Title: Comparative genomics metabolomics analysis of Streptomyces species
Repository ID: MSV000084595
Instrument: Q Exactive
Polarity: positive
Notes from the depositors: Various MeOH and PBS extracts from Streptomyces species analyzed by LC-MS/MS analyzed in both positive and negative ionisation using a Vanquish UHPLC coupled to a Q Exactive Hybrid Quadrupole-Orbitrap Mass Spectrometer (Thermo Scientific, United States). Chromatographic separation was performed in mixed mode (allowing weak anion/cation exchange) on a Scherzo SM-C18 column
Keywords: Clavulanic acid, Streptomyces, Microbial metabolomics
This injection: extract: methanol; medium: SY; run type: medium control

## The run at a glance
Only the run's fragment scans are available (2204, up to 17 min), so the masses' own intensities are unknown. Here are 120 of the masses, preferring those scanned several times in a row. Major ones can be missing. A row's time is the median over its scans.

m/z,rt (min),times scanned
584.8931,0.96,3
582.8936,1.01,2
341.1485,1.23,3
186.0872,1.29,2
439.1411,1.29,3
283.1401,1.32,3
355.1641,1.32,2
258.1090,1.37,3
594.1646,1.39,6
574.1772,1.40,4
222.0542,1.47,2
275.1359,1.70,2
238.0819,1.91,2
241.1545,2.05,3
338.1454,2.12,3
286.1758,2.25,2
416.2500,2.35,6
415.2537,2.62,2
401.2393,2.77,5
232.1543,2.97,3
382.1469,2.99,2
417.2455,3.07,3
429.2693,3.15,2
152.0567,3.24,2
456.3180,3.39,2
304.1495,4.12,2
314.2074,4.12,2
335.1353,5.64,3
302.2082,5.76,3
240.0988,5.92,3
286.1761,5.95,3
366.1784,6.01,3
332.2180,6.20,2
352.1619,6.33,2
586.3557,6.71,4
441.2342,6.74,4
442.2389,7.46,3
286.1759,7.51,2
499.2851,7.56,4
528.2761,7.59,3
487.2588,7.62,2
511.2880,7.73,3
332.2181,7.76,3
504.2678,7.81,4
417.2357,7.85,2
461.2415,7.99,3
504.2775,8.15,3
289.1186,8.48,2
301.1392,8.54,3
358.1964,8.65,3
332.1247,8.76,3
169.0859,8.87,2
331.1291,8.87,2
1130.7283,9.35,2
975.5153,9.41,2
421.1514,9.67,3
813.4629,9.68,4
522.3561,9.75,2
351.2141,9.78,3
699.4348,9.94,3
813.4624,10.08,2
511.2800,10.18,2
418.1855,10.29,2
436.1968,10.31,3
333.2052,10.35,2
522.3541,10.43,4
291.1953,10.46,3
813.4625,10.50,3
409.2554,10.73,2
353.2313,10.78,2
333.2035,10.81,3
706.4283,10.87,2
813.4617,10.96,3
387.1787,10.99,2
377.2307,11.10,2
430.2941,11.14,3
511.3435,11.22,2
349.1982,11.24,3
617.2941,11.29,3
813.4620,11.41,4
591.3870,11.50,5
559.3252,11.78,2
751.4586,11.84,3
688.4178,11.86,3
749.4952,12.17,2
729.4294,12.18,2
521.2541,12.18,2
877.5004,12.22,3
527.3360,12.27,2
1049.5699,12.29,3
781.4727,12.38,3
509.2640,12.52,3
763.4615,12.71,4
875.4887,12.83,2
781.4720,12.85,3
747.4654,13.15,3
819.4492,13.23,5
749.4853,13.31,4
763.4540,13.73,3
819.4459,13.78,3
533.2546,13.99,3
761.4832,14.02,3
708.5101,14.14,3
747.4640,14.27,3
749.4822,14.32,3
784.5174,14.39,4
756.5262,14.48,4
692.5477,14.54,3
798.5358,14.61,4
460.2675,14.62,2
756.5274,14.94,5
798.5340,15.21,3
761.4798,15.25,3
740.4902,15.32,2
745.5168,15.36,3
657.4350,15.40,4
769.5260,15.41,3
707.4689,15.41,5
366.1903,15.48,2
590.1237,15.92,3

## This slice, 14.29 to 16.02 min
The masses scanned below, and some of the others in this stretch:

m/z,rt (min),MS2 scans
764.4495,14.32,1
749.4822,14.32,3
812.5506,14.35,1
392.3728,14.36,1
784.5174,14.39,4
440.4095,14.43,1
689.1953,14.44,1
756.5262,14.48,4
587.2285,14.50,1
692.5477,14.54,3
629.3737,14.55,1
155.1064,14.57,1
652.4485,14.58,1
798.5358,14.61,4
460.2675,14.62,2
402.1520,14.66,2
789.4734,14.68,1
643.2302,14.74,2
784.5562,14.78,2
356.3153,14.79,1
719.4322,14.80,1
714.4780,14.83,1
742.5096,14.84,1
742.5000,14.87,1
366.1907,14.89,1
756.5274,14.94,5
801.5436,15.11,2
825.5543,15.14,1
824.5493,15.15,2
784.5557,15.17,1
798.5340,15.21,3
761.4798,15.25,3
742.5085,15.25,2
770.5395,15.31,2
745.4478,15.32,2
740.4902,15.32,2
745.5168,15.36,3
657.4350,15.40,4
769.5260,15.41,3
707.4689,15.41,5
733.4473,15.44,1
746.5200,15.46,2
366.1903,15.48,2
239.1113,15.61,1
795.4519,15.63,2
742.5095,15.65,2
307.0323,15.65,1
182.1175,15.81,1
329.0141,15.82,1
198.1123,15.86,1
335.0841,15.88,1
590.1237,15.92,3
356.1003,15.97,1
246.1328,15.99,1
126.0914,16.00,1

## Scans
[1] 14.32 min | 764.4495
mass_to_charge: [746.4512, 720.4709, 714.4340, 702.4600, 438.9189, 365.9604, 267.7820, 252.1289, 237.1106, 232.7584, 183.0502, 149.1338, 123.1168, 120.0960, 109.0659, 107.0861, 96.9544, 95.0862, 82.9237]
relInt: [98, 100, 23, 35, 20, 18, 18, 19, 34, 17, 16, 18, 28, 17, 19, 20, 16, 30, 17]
Fragments with one fitting formula: 123.1168 C9H15+, 107.0861 C8H11+, 95.0862 C7H11+.

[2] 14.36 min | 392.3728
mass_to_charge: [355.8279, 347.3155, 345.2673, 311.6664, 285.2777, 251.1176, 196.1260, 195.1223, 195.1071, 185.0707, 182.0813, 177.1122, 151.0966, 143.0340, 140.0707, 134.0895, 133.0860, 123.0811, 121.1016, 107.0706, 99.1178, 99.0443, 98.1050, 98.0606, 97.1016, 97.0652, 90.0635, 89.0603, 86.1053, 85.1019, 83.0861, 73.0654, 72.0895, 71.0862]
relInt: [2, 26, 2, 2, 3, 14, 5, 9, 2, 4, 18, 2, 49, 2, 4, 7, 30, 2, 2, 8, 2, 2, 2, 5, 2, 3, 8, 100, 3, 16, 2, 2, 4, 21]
Likely formula C22H46O4 ([M+NH4]+, ion C22H50NO4+).
Peaks: 347.3155 C20H43O4+ (loss of C2H7N) | 151.0966 C6H15O4+ | 107.0706 C4H11O3+ | 85.1019 C6H13+ | 71.0862 C5H11+
Candidates for C22H46O4 [M+NH4]+, with the chance of each: 2-[2-(2-hexadecoxyethoxy)ethoxy]ethanol, CCCCCCCCCCCCCCCCOCCOCCOCCO (50%) | none of these (50%)

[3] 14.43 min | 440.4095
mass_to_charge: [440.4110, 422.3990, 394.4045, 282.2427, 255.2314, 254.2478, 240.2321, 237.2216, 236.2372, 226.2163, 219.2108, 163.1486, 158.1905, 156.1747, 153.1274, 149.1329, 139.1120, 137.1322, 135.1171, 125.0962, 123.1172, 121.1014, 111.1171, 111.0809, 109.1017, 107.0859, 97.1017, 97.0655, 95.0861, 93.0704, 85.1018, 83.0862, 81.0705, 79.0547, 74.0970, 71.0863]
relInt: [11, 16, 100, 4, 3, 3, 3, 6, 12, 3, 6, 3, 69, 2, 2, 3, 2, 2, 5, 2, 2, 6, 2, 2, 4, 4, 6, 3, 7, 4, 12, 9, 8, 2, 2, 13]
Likely formula C27H53NO3 ([M+H]+, ion C27H54NO3+).
Peaks: 440.4110 precursor | 422.3990 C27H52NO2+ (loss of H2O) | 394.4045 C26H52NO+ (loss of CH2O2) | 282.2427 C17H32NO2+ (loss of C10H22O) | 237.2216 C16H29O+ | 236.2372 C16H30N+ | 219.2108 C16H27+ | 158.1905 C10H24N+ | 135.1171 C10H15+ | 121.1014 C9H13+ | 109.1017 C8H13+ | 97.1017 C7H13+ | 95.0861 C7H11+ | 93.0704 C7H9+ | 85.1018 C6H13+ | 83.0862 C6H11+ | 81.0705 C6H9+ | 71.0863 C5H11+

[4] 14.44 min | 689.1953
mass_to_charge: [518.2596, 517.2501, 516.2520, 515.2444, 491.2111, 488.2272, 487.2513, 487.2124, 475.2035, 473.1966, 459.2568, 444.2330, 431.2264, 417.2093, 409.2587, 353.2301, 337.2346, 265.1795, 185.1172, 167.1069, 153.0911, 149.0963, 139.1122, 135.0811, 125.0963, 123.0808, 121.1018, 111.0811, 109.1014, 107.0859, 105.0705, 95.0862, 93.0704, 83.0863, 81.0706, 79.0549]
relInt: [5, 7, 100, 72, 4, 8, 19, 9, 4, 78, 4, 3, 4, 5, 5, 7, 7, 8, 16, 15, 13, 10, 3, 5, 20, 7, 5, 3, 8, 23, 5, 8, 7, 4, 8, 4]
Fragments with one fitting formula: 149.0963 C10H13O+, 135.0811 C9H11O+, 125.0963 C8H13O+, 123.0808 C8H11O+, 109.1014 C8H13+, 107.0859 C8H11+, 95.0862 C7H11+, 93.0704 C7H9+, 81.0706 C6H9+.

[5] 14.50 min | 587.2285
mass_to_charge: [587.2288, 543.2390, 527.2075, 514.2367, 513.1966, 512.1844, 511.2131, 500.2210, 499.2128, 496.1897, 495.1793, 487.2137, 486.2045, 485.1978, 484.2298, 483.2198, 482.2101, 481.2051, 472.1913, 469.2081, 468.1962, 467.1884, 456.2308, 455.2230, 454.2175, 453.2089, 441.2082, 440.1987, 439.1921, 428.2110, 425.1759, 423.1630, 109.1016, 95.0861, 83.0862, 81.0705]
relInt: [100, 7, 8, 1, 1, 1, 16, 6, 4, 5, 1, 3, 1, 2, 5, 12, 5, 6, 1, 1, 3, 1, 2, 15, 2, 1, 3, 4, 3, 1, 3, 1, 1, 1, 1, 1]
Likely formula C35H30N4O5 ([M+H]+, ion C35H31N4O5+).
Peaks: 587.2288 precursor | 543.2390 C34H31N4O3+ (loss of CO2) | 527.2075 C33H27N4O3+ (loss of C2H4O2) | 511.2131 C33H27N4O2+ (loss of C2H4O3) | 499.2128 C32H27N4O2+ (loss of C3H4O3) | 487.2137 C31H27N4O2+ (loss of C4H4O3) | 485.1978 C31H25N4O2+ (loss of C4H6O3) | 484.2298 C34H30NO2+ (loss of CHN3O3) | 483.2198 C32H27N4O+ (loss of C3H4O4) | 481.2051 C34H27NO2+• | 472.1913 C32H26NO3+ (loss of C3H5N3O2) | 468.1962 C33H26NO2+ (loss of C2H5N3O3) | 467.1884 C31H23N4O+ (loss of C4H8O4) | 456.2308 C31H28N4+• | 454.2175 C33H28NO+ (loss of C2H3N3O4) | 453.2089 C31H25N4+ (loss of C4H6O5) | 440.1987 C27H26N3O3+ (loss of C8H5NO2) | 109.1016 C8H13+ | 95.0861 C7H11+ | 81.0705 C6H9+

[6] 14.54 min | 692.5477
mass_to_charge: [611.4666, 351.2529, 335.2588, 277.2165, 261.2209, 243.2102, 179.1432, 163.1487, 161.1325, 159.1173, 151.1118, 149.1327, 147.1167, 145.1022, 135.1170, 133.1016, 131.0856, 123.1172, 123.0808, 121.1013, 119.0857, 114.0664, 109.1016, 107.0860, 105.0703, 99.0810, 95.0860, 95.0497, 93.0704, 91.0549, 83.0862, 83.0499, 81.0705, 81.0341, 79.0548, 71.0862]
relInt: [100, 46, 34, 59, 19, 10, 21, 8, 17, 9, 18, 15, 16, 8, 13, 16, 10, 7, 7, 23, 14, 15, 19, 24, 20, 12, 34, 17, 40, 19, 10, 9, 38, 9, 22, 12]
Fragments with one fitting formula: 163.1487 C12H19+, 161.1325 C12H17+, 159.1173 C12H15+, 151.1118 C10H15O+, 149.1327 C11H17+, 147.1167 C11H15+, 135.1170 C10H15+, 133.1016 C10H13+, 131.0856 C10H11+, 123.1172 C9H15+, 123.0808 C8H11O+, 121.1013 C9H13+, 119.0857 C9H11+, 114.0664 C4H8N3O+, 109.1016 C8H13+, 107.0860 C8H11+, 105.0703 C8H9+, 99.0810 C6H11O+, 95.0860 C7H11+, 95.0497 C6H7O+, 93.0704 C7H9+, 91.0549 C7H7+, 83.0862 C6H11+, 83.0499 C5H7O+, 81.0705 C6H9+, 81.0341 C5H5O+, 79.0548 C6H7+, 71.0862 C5H11+. Possible markers: 91.0549 (benzyl or tropylium). Ranked ion formulas (unconfirmed): C41H74NO7+, score 0.32.

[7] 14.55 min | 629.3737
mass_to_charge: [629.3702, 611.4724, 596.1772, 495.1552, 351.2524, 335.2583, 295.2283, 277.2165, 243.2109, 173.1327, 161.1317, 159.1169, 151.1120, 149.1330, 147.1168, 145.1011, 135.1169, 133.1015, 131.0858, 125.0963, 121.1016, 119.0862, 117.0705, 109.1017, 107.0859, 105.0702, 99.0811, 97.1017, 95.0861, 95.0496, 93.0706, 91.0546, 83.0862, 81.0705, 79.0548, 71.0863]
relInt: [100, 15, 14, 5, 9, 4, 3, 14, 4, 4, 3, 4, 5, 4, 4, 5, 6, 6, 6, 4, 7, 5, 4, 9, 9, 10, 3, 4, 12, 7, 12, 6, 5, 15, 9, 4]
Fragments with one fitting formula: 173.1327 C13H17+, 159.1169 C12H15+, 151.1120 C10H15O+, 149.1330 C11H17+, 147.1168 C11H15+, 145.1011 C11H13+, 135.1169 C10H15+, 133.1015 C10H13+, 131.0858 C10H11+, 125.0963 C8H13O+, 121.1016 C9H13+, 119.0862 C9H11+, 117.0705 C9H9+, 109.1017 C8H13+, 107.0859 C8H11+, 105.0702 C8H9+, 99.0811 C6H11O+, 97.1017 C7H13+, 95.0861 C7H11+, 95.0496 C6H7O+, 93.0706 C7H9+, 91.0546 C7H7+, 83.0862 C6H11+, 81.0705 C6H9+, 79.0548 C6H7+, 71.0863 C5H11+. Possible markers: 91.0546 (benzyl or tropylium).

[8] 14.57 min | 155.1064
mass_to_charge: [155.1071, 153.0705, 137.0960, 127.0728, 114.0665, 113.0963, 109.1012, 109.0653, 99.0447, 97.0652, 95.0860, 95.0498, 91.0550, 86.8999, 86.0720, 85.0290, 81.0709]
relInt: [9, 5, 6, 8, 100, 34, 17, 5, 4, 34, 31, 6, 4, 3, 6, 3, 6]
Likely formula C9H14O2 ([M+H]+, ion C9H15O2+).
Peaks: 155.1071 precursor | 137.0960 C9H13O+ (loss of H2O) | 113.0963 C7H13O+ (loss of C2H2O) | 109.1012 C8H13+ (loss of CH2O2) | 109.0653 C7H9O+ (loss of C2H6O) | 99.0447 C5H7O2+ (loss of C4H8) | 97.0652 C6H9O+ (loss of C3H6O) | 95.0860 C7H11+ (loss of C2H4O2) | 95.0498 C6H7O+ (loss of C3H8O) | 91.0550 C7H7+ | 81.0709 C6H9+ (loss of C3H6O2)
Candidates for C9H14O2 [M+H]+, with the chance of each: 2-nonen-4-olide, CCCCCC1C=CC(=O)O1 (19%) | 5-butyl-3-methylideneoxolan-2-one, C=C1CC(CCCC)OC1=O (9%) | 7,7-dimethoxybicyclo[2.2.1]hept-2-ene, COC1(OC)C2C=CC1CC2 (3%) | none of these (69%)

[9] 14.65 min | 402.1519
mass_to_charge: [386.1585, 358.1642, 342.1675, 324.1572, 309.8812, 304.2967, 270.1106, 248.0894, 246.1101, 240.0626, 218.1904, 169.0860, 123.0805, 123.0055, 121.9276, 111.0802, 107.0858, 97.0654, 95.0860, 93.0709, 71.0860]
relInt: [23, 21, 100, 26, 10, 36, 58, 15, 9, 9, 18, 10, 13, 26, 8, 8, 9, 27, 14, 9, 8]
Composition C19H25NNaO7+; not identified further. This ion alone may not settle the call.
Peaks: 358.1642 C18H25NNaO5+ (loss of CO2) | 324.1572 C18H23NNaO3+ (loss of CH2O4) | 270.1106 C14H17NNaO3+ (loss of C5H8O4) | 248.0894 C11H15NNaO4+ (loss of C8H10O3) | 246.1101 C12H17NNaO3+ (loss of C7H8O4) | 240.0626 C12H11NNaO3+ (loss of C7H14O4) | 218.1904 C15H24N+ (loss of C4HNaO7) | 169.0860 C9H13O3+ | 123.0805 C8H11O+ | 123.0055 C4H4NaO3+ | 111.0802 C7H11O+ | 107.0858 C8H11+ | 97.0654 C6H9O+ | 95.0860 C7H11+ | 93.0709 C7H9+ | 71.0860 C5H11+

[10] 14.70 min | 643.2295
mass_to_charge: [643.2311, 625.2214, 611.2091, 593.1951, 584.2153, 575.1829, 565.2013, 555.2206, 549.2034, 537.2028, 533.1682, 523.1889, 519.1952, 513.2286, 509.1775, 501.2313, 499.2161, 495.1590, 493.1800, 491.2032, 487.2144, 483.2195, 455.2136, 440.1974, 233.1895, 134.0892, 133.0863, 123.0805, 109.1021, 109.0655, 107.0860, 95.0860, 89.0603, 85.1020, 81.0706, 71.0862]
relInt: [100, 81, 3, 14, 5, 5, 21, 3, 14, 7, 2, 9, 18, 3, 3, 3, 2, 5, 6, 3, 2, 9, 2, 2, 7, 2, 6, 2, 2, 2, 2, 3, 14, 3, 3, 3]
Losses from the precursor: H2O to 625.2214. Fragments with one fitting formula: 133.0863 C6H13O3+, 89.0603 C4H9O2+. Possible markers: 89.0603 (polyethylene glycol unit).

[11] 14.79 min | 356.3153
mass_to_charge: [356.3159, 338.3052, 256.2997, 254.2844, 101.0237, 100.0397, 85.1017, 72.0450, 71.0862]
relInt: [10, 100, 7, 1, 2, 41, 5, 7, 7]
Likely formula C21H41NO3 ([M+H]+, ion C21H42NO3+). Class: Fatty Acyls.
Peaks: 356.3159 precursor | 338.3052 C21H40NO2+ (loss of H2O) | 256.2997 C17H38N+ (loss of C4H4O3) | 100.0397 C4H6NO2+ | 85.1017 C6H13+ | 72.0450 C3H6NO+ | 71.0862 C5H11+
Candidates for C21H41NO3 [M+H]+, with the chance of each: CCCCCCCCCCCCCCCCCNC(=O)CCC(=O)O (in silico) (25%) | none of these (75%)

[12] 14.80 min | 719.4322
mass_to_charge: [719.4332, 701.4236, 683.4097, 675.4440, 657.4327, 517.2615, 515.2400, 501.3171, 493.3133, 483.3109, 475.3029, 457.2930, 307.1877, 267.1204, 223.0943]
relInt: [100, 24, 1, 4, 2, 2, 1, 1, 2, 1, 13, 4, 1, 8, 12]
Likely formula C38H64O11 ([M+Na]+, ion C38H64NaO11+).
Peaks: 719.4332 precursor | 701.4236 C38H62NaO10+ (loss of H2O) | 675.4440 C37H64NaO9+ (loss of CO2) | 657.4327 C37H62NaO8+ (loss of CH2O3) | 517.2615 C23H42NaO11+ | 493.3133 C26H46NaO7+ | 475.3029 C26H44NaO6+ | 457.2930 C26H42NaO5+ | 267.1204 C12H20NaO5+ | 223.0943 C10H16NaO4+

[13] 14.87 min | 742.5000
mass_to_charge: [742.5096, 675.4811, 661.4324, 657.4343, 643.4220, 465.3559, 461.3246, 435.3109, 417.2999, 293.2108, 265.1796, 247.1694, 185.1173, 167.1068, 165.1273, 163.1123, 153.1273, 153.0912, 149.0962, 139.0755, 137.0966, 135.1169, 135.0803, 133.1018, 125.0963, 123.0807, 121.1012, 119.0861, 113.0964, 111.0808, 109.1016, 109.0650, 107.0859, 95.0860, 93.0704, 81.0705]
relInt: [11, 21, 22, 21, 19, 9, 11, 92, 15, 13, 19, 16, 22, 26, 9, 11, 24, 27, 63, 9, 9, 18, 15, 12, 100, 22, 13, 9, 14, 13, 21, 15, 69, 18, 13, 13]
Fragments with one fitting formula: 163.1123 C11H15O+, 153.1273 C10H17O+, 149.0962 C10H13O+, 137.0966 C9H13O+, 135.1169 C10H15+, 133.1018 C10H13+, 125.0963 C8H13O+, 123.0807 C8H11O+, 121.1012 C9H13+, 119.0861 C9H11+, 113.0964 C7H13O+, 111.0808 C7H11O+, 109.1016 C8H13+, 109.0650 C7H9O+, 107.0859 C8H11+, 95.0860 C7H11+, 93.0704 C7H9+, 81.0705 C6H9+. Ranked ion formulas (unconfirmed): C42H68N3O8+, score 0.10.

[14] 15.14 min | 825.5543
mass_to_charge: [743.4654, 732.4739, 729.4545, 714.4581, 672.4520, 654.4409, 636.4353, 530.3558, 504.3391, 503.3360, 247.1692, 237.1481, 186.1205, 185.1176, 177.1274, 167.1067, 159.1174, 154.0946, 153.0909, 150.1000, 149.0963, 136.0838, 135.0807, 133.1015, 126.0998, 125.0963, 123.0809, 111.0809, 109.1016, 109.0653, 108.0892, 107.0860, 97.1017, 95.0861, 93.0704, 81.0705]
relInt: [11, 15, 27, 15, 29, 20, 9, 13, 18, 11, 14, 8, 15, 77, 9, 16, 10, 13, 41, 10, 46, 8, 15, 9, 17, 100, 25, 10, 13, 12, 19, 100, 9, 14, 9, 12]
Fragments with one fitting formula: 159.1174 C12H15+, 149.0963 C10H13O+, 135.0807 C9H11O+, 133.1015 C10H13+, 125.0963 C8H13O+, 123.0809 C8H11O+, 111.0809 C7H11O+, 109.1016 C8H13+, 109.0653 C7H9O+, 107.0860 C8H11+, 97.1017 C7H13+, 95.0861 C7H11+, 93.0704 C7H9+, 81.0705 C6H9+.

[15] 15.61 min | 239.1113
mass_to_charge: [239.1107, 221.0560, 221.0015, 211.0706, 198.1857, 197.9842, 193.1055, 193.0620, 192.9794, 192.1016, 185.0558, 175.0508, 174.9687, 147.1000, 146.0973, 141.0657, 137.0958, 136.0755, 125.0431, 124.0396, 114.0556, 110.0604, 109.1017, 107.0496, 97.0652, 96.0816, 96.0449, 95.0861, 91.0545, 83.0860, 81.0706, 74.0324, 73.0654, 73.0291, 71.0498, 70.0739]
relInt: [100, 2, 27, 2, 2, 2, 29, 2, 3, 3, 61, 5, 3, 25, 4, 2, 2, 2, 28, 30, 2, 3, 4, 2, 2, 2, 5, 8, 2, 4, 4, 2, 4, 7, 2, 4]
Losses from the precursor: CH2O2 to 193.1055. Fragments with one fitting formula: 110.0604 C6H8NO+, 109.1017 C8H13+, 96.0449 C5H6NO+, 95.0861 C7H11+, 83.0860 C6H11+, 81.0706 C6H9+, 73.0654 C4H9O+, 73.0291 C3H5O2+.

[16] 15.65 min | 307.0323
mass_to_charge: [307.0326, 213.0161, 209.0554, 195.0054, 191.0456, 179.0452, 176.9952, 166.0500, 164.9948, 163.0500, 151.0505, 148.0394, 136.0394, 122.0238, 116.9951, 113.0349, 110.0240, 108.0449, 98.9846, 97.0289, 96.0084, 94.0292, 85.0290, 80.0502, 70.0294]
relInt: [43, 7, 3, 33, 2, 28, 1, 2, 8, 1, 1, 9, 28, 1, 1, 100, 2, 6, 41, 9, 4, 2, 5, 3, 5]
Likely formula C9H11N2O8P ([M+H]+, ion C9H12N2O8P+).
Peaks: 307.0326 precursor | 213.0161 C5H10O7P+ (loss of C4H2N2O) | 195.0054 C5H8O6P+ (loss of C4H4N2O2) | 179.0452 C8H7N2O3+ (loss of CH5O5P) | 164.9948 C4H6O5P+ (loss of C5H6N2O3) | 148.0394 C8H6NO2+ (loss of CH6NO6P) | 136.0394 C7H6NO2+ (loss of C2H6NO6P) | 113.0349 C4H5N2O2+ (loss of C5H7O6P) | 108.0449 C6H6NO+ (loss of C3H6NO7P) | 98.9846 H4O4P+ | 97.0289 C5H5O2+ | 85.0290 C4H5O2+ | 70.0294 C3H4NO+
Candidates for C9H11N2O8P [M+H]+, with the chance of each: O=C1CC2OCC3OC(C4OP(=O)(O)OC34)N2C(=O)N1 (11%) | O=c1ccn2c(n1)OC1C(OP(=O)(O)O)C(CO)OC12 (in silico) (4%) | none of these (85%)

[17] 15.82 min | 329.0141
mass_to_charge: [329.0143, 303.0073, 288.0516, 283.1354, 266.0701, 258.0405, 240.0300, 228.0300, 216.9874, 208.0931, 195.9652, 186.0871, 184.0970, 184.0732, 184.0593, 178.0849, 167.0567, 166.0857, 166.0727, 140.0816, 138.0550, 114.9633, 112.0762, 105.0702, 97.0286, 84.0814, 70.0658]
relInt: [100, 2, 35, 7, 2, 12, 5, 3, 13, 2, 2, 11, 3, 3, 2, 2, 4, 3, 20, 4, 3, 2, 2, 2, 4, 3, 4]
Composition C9H11N2NaO8P+; not identified further. This ion alone may not settle the call.

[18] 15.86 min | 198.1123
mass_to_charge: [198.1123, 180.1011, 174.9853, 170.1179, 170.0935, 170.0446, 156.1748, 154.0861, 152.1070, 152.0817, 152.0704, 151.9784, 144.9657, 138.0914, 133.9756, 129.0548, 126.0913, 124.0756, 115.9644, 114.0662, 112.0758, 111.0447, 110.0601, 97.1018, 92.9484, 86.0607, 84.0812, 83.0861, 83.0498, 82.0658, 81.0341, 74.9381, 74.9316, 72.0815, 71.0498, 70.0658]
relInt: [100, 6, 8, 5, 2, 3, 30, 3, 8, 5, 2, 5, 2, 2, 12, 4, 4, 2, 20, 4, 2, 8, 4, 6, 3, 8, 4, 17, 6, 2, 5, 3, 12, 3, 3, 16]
Composition C10H16NO3+; not identified further.

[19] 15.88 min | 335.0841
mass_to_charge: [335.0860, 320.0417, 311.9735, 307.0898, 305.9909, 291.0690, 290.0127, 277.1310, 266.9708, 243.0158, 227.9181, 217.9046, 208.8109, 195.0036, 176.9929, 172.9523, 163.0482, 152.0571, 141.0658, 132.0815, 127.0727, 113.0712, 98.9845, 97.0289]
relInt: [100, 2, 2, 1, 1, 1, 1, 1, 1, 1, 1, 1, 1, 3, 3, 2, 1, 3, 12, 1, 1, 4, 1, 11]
Fragments with one fitting formula: 141.0658 C6H9N2O2+, 132.0815 C9H10N+, 113.0712 C5H9N2O+, 97.0289 C5H5O2+.

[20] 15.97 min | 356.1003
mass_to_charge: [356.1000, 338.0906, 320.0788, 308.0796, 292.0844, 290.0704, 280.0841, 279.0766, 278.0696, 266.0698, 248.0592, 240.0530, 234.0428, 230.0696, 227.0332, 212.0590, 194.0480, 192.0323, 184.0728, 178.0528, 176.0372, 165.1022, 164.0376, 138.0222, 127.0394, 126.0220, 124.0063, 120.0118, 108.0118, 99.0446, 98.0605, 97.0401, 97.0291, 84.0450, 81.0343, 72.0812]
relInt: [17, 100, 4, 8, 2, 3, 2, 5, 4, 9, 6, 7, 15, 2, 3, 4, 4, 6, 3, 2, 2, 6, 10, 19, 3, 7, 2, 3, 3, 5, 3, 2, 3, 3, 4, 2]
Losses from the precursor: H2O to 338.0906. Fragments with one fitting formula: 165.1022 C9H13N2O+, 99.0446 C5H7O2+. Ranked ion formulas (unconfirmed): C12H22NO9S+, score 0.47; C14H19N3O6P+, score 0.20; C15H19ClN3O5+, score 0.17.

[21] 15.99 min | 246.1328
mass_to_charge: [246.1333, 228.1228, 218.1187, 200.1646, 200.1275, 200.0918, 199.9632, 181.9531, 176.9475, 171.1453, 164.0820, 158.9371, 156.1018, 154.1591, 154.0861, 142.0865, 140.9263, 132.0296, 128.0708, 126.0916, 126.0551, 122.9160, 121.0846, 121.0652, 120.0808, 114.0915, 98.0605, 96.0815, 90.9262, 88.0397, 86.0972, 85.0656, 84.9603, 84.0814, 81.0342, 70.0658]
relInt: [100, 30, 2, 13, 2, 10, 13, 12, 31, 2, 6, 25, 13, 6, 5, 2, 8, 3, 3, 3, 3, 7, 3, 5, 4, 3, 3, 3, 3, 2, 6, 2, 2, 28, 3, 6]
Losses from the precursor: H2O to 228.1228, C2H6O to 200.0918, C6H10O5 to 84.0814. Fragments with one fitting formula: 156.1018 C8H14NO2+, 142.0865 C7H12NO2+, 128.0708 C6H10NO2+, 126.0916 C7H12NO+, 126.0551 C6H8NO2+, 120.0808 C8H10N+, 114.0915 C6H12NO+, 98.0605 C5H8NO+, 96.0815 C6H10N+, 88.0397 C3H6NO2+, 86.0972 C5H12N+, 84.0814 C5H10N+, 81.0342 C5H5O+, 70.0658 C4H8N+. Possible markers: 86.0972 (leucine or isoleucine immonium), 84.0814 (lysine or pipecolate immonium), 70.0658 (proline immonium).

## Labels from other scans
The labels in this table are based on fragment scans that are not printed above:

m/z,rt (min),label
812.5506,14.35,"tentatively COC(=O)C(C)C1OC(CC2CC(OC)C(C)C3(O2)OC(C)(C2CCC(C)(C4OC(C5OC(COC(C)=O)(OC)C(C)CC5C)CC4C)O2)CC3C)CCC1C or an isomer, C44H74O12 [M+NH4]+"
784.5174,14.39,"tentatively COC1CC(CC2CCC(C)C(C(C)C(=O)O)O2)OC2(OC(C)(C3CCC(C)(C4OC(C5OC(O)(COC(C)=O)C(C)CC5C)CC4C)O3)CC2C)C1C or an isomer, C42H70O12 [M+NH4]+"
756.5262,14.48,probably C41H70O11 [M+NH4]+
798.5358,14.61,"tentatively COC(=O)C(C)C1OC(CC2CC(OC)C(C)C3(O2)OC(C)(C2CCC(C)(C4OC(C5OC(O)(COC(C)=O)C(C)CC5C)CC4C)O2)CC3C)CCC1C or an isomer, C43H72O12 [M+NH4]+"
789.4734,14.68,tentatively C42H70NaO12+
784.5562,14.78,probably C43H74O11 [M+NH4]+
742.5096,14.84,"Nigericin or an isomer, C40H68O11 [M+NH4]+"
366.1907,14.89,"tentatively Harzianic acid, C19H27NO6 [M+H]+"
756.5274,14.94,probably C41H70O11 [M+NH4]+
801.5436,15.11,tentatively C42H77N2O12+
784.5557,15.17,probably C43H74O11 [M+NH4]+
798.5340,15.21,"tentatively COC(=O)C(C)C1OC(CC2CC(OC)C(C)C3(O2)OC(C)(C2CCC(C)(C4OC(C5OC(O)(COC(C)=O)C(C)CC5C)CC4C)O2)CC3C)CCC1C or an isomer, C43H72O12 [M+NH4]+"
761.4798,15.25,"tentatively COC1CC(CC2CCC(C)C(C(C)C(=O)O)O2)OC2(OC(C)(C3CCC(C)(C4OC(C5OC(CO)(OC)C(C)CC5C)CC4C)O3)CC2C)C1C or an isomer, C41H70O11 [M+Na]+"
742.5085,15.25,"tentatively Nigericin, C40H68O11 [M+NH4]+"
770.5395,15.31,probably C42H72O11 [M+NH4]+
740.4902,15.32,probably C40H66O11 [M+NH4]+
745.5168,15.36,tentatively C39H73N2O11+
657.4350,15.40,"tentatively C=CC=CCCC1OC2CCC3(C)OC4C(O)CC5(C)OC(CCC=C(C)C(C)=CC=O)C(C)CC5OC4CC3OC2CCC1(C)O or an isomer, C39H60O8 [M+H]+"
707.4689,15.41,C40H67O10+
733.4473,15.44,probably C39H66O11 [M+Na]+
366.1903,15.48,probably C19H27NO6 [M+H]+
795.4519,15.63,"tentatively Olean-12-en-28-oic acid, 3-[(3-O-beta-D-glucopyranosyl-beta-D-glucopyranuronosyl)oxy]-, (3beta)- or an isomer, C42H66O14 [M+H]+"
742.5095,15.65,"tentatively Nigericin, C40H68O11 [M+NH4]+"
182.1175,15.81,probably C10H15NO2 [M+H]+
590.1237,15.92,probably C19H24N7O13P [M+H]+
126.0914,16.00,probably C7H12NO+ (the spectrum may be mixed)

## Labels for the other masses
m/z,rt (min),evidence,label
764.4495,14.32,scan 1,not assigned
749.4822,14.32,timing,probably [M+H-H2O]+ of the molecule that gives 784.5174 (C42H70O12)
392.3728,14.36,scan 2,probably C22H46O4 [M+NH4]+
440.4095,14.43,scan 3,probably C27H53NO3 [M+H]+
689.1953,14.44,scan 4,not assigned
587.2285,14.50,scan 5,probably C35H30N4O5 [M+H]+
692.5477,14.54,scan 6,not assigned
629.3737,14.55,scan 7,not assigned
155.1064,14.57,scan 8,probably C9H14O2 [M+H]+
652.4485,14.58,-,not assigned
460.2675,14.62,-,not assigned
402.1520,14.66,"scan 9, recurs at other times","probably C19H25NNaO7+ (perhaps background, or a peak's tail)"
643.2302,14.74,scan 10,not assigned
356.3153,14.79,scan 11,probably C21H41NO3 [M+H]+
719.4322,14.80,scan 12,probably C38H64O11 [M+Na]+
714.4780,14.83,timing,probably [M+NH4]+ of the molecule that gives 719.4322 (C38H64O11)
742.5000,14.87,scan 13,not assigned
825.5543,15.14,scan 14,not assigned
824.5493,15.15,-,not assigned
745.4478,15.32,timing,probably [M+Na]+ of the molecule that gives 740.4902 (C40H66O11)
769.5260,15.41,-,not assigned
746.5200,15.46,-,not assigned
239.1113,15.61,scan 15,not assigned
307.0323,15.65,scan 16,probably C9H11N2O8P [M+H]+
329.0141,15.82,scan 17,probably C9H11N2NaO8P+
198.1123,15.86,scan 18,probably C10H16NO3+
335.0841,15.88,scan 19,not assigned
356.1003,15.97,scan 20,not assigned
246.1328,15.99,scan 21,not assigned

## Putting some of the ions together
- At 14.39 min, 2 masses probably come from one molecule, tentatively COC1CC(CC2CCC(C)C(C(C)C(=O)O)O2)OC2(OC(C)(C3CCC(C)(C4OC(C5OC(O)(COC(C)=O)C(C)CC5C)CC4C)O3)CC2C)C1C or an isomer (C42H70O12): 784.5174 [M+NH4]+ and 749.4822 [M+H-H2O]+.
- At 14.80 min, 2 masses probably come from one molecule, C38H64O11: 719.4322 [M+Na]+ and 714.4780 [M+NH4]+.
- At 15.32 min, 2 masses probably come from one molecule, C40H66O11: 740.4902 [M+NH4]+ and 745.4478 [M+Na]+.